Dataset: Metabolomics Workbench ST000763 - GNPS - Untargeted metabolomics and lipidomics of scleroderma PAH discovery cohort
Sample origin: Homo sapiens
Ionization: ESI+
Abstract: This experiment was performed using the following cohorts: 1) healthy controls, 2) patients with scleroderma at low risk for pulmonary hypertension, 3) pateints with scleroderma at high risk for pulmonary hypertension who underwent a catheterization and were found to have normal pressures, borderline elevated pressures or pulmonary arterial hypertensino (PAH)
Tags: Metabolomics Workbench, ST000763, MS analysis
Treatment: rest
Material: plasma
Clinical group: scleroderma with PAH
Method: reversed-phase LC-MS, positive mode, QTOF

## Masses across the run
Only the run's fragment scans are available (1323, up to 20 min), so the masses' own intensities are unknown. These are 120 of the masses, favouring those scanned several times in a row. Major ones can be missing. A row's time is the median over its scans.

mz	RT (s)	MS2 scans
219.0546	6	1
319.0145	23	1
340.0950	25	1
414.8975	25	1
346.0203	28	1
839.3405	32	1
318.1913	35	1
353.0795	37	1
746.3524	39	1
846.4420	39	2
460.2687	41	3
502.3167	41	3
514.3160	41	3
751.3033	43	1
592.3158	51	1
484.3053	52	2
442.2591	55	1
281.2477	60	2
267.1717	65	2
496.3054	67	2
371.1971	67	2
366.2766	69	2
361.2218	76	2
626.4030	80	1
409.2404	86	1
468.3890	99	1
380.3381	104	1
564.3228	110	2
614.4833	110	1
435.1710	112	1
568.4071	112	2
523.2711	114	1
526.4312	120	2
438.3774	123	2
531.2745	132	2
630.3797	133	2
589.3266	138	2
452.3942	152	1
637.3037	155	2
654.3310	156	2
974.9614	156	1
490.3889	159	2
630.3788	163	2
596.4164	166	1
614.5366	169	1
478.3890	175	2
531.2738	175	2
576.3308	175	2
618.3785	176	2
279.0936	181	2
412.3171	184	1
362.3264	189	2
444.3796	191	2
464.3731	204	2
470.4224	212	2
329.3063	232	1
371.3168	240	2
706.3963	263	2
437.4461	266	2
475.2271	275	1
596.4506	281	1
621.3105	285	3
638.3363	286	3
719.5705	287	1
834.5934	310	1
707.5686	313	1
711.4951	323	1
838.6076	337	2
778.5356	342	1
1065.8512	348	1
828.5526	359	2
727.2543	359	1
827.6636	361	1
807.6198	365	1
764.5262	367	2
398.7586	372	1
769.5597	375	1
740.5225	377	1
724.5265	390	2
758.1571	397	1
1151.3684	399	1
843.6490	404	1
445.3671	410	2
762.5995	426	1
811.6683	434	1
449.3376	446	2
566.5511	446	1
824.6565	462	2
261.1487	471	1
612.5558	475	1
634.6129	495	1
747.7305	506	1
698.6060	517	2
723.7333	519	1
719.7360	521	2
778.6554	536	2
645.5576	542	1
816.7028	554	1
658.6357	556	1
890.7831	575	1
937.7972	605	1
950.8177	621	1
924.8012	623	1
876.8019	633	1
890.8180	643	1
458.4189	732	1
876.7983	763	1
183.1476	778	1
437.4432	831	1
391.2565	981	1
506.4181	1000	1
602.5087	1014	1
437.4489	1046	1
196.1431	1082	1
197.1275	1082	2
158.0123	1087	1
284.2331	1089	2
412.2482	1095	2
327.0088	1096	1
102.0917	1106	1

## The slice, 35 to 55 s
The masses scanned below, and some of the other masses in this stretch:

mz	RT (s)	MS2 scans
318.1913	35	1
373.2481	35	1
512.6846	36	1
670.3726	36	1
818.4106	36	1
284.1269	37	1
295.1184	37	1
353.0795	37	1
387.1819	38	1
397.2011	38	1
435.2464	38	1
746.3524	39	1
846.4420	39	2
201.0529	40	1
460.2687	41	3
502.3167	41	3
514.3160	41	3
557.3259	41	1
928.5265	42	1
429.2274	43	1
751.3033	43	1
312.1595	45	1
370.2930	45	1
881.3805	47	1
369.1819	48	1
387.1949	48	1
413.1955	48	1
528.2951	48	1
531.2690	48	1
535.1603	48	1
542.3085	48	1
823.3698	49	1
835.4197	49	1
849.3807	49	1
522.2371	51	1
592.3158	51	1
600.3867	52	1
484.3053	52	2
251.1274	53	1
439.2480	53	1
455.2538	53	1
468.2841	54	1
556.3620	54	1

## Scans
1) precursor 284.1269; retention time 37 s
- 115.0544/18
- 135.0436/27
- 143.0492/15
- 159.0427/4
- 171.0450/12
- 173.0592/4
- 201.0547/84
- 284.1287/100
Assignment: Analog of Piperine (O=C(C=CC=Cc1ccc2c(c1)OCO2)N1CCCCC1); mass difference -2.0157, -H2. (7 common, 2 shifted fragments) So [M+H]+ of C17H17NO3. Reads as two fewer hydrogens (one more ring or double bond).
Peaks:
284.1287 = C17H18NO3+ precursor
201.0547 = C12H9O3+ loss of C5H9N
173.0592 = C11H9O2+
171.0450 = C11H7O2+
143.0492 = C10H7O+
135.0436 = C8H7O2+
115.0544 = C9H7+

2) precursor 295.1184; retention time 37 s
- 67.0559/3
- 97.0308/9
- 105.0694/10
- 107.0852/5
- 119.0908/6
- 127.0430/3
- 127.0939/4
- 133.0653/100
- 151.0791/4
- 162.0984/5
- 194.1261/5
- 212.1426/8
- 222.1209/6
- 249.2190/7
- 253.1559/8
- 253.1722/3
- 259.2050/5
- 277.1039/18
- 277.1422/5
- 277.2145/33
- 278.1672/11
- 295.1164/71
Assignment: Ion C15H19O6+, likely [M+H]+ of C15H18O6; structure open. A better scan would help confirm this. (p = 0.71).
Peaks:
295.1164 = C15H19O6+ precursor
133.0653 = C9H9O+
107.0852 = C8H11+
105.0694 = C8H9+

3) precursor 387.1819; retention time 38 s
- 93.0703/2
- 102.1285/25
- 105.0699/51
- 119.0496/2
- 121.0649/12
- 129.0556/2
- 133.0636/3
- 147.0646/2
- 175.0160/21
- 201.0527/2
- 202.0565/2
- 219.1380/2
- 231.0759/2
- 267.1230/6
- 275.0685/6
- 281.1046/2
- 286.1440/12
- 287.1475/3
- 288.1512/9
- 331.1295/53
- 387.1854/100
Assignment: Small ions: 105.0699 C8H9+, 102.1285 C6H16N+. No confident formula. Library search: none.

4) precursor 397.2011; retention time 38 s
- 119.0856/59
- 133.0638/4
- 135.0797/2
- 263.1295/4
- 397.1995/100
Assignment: Ion formula C24H29O5+; adduct and structure open. (p = 0.96).
Peaks:
397.1995 = C24H29O5+ precursor
263.1295 = C15H19O4+
119.0856 = C9H11+
Candidates for C24H30O6 [M+H-H2O]+, with the chance of each:
Dimethyldibenzylidene sorbitol, Cc1ccc(C2OC3COC(c4ccc(C)c(C)c4)OC3C(C(O)CO)O2)cc1C, p=0.21
Cc1ccc(C)c(C2OC3COC(c4cc(C)ccc4C)OC3C(C(O)CO)O2)c1, p=0.07
something else, p=0.72

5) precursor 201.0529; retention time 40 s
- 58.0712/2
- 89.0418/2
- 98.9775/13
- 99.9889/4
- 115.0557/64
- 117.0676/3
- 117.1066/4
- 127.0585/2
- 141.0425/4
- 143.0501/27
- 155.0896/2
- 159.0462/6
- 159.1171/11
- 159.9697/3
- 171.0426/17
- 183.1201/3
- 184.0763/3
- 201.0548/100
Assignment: Mass differences fit CH2O to 171.0426. No confident formula. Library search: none.

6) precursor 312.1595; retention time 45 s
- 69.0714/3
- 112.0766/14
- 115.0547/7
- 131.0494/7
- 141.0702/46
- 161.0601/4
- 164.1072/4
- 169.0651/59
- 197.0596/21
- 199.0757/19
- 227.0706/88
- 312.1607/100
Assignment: Ion formula C19H22NO3+; adduct and structure open. (p = 1.00). Class: Benzodioxoles.
Peaks:
312.1607 = C19H22NO3+ precursor
227.0706 = C14H11O3+ loss of C5H11N
199.0757 = C13H11O2+
197.0596 = C13H9O2+
169.0651 = C12H9O+
164.1072 = C10H14NO+
161.0601 = C10H9O2+
141.0702 = C11H9+
131.0494 = C9H7O+
115.0547 = C9H7+
112.0766 = C6H10NO+

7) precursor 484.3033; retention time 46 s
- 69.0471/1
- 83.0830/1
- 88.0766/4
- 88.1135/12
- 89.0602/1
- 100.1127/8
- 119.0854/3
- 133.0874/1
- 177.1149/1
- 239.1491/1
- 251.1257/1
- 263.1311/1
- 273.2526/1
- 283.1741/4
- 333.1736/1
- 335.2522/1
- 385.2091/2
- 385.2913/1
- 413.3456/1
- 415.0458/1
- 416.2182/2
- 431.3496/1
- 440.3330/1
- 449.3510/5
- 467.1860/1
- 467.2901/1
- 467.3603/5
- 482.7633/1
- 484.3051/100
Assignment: Small ions: 119.0854 C9H11+, 100.1127 C6H14N+, 88.0766 C4H10NO+. No confident formula. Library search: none.

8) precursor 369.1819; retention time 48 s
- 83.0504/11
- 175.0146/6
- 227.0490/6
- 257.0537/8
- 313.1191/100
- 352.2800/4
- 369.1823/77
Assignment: Tentative composition C21H25N2O4+. (p = 0.73).
Peaks:
369.1823 = C21H25N2O4+ precursor
313.1191 = C17H17N2O4+ loss of C4H8
83.0504 = C5H7O+

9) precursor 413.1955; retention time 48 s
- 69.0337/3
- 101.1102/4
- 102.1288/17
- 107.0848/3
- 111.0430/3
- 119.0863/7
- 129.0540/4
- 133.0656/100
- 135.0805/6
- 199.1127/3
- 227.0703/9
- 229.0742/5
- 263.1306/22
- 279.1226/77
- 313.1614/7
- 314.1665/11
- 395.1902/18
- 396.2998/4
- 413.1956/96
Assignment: Ion C24H29O6+, likely [M+H]+ of C24H28O6; structure open. (p = 0.87).
Peaks:
413.1956 = C24H29O6+ precursor
314.1665 = C23H22O+•
313.1614 = C23H21O+
279.1226 = C15H19O5+
227.0703 = C14H11O3+
135.0805 = C9H11O+
133.0656 = C9H9O+
129.0540 = C6H9O3+
119.0863 = C9H11+

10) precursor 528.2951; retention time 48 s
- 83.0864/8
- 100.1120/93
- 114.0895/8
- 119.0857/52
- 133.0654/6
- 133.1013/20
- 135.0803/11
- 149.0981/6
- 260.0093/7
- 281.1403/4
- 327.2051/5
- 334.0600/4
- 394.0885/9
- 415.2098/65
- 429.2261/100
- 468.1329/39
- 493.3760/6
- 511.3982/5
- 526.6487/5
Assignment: Small ions: 133.1013 C10H13+, 119.0857 C9H11+, 100.1120 C6H14N+, 83.0864 C6H11+. No confident formula. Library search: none.

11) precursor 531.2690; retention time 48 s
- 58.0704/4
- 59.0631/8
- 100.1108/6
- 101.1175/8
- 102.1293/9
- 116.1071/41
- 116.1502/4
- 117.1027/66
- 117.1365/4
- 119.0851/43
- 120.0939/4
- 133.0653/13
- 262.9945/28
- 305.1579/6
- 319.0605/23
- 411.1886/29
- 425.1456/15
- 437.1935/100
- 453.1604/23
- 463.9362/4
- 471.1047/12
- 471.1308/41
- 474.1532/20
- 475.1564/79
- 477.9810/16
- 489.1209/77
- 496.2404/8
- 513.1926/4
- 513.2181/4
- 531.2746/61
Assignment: Small ions: 119.0851 C9H11+, 117.1027 C5H13N2O+. No confident formula. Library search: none.

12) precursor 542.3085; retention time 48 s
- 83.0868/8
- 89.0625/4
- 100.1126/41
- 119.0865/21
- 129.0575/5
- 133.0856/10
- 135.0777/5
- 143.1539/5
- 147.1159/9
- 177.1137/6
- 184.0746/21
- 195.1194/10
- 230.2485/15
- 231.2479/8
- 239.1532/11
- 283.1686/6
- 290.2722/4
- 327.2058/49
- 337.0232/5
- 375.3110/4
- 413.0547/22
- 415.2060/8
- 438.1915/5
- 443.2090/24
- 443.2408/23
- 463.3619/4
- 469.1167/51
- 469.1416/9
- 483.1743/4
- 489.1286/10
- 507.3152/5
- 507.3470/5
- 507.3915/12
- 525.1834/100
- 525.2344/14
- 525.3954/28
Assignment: Small ions: 119.0865 C9H11+, 100.1126 C6H14N+, 83.0868 C6H11+. No confident formula. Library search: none.

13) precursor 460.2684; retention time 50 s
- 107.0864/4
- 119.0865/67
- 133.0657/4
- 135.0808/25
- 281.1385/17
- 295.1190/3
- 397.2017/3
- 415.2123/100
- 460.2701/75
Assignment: Tentative composition C26H38NO6+. (p = 0.59).
Peaks:
460.2701 = C26H38NO6+ precursor
415.2123 = C24H31O6+ loss of C2H7N
281.1385 = C15H21O5+
135.0808 = C9H11O+
119.0865 = C9H11+

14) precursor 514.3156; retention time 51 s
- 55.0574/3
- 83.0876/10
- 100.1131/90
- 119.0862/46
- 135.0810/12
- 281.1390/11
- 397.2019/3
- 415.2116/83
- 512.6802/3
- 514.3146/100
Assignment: Small ions: 119.0862 C9H11+, 100.1131 C6H14N+. Formula candidates: C30H44NO6+, score 0.47. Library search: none.

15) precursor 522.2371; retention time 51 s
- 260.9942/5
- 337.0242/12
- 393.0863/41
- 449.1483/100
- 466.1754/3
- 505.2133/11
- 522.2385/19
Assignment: Mass differences fit NH3 to 505.2133. Formula candidates: C23H40NO10S+, score 0.52. Top candidate: [M+NH4]+ of C23H36O10S. Assuming C23H40NO10S+: fragments: 505.2133 C23H37O10S+, 449.1483 C19H29O10S+, 393.0863 C15H21O10S+, 337.0242 C11H13O10S+. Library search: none.

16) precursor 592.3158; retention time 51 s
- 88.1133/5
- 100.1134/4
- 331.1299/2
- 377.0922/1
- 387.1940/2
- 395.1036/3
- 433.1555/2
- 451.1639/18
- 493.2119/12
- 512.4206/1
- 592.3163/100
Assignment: Small ions: 100.1134 C6H14N+, 88.1133 C5H14N+. No confident formula. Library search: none.

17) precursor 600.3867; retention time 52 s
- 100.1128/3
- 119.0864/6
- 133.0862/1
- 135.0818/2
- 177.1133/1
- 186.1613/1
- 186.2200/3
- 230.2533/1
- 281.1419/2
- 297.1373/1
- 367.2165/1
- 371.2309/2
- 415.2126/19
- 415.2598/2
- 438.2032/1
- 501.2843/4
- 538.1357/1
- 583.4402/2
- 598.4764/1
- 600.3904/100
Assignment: Small ions: 135.0818 C9H11O+, 119.0864 C9H11+, 100.1128 C6H14N+. No confident formula. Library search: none.

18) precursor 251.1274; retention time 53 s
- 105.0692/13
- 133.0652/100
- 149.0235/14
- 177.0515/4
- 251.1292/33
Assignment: Ion C14H19O4+, likely [M+H]+ of C14H18O4; structure open. (p = 0.81). Class: Benzene and substituted derivatives.
Peaks:
251.1292 = C14H19O4+ precursor
149.0235 = C8H5O3+
133.0652 = C9H9O+
105.0692 = C8H9+

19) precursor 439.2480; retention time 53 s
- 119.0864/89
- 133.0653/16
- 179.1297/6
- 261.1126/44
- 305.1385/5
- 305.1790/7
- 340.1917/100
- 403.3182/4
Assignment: Tentative composition C27H35O5+. (p = 0.57).
Peaks:
305.1385 = C17H21O5+
261.1126 = C15H17O4+
133.0653 = C9H9O+
119.0864 = C9H11+

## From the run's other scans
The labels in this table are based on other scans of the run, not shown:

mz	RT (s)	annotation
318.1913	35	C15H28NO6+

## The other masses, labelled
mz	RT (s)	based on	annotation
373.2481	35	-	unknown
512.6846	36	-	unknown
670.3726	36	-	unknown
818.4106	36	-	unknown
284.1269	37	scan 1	probably C17H17NO3 [M+H]+
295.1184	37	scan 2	probably C15H18O6 [M+H]+
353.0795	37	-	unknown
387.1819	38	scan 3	unknown
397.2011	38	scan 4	C24H29O5+
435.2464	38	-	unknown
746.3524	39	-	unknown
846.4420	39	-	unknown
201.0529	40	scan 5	unknown
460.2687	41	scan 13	tentatively C26H38NO6+
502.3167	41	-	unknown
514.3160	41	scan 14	unknown
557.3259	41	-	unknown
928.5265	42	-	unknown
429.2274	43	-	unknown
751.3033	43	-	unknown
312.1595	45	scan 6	C19H22NO3+
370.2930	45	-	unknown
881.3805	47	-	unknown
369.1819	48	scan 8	tentatively C21H25N2O4+
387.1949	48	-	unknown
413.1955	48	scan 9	probably C24H28O6 [M+H]+
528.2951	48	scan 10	unknown
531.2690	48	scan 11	unknown
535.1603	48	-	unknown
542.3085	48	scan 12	unknown
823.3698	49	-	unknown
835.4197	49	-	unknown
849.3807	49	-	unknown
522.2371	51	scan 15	unknown
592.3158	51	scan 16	unknown
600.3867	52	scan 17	unknown
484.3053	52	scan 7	unknown
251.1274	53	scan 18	probably C14H18O4 [M+H]+
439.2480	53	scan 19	tentatively C27H35O5+
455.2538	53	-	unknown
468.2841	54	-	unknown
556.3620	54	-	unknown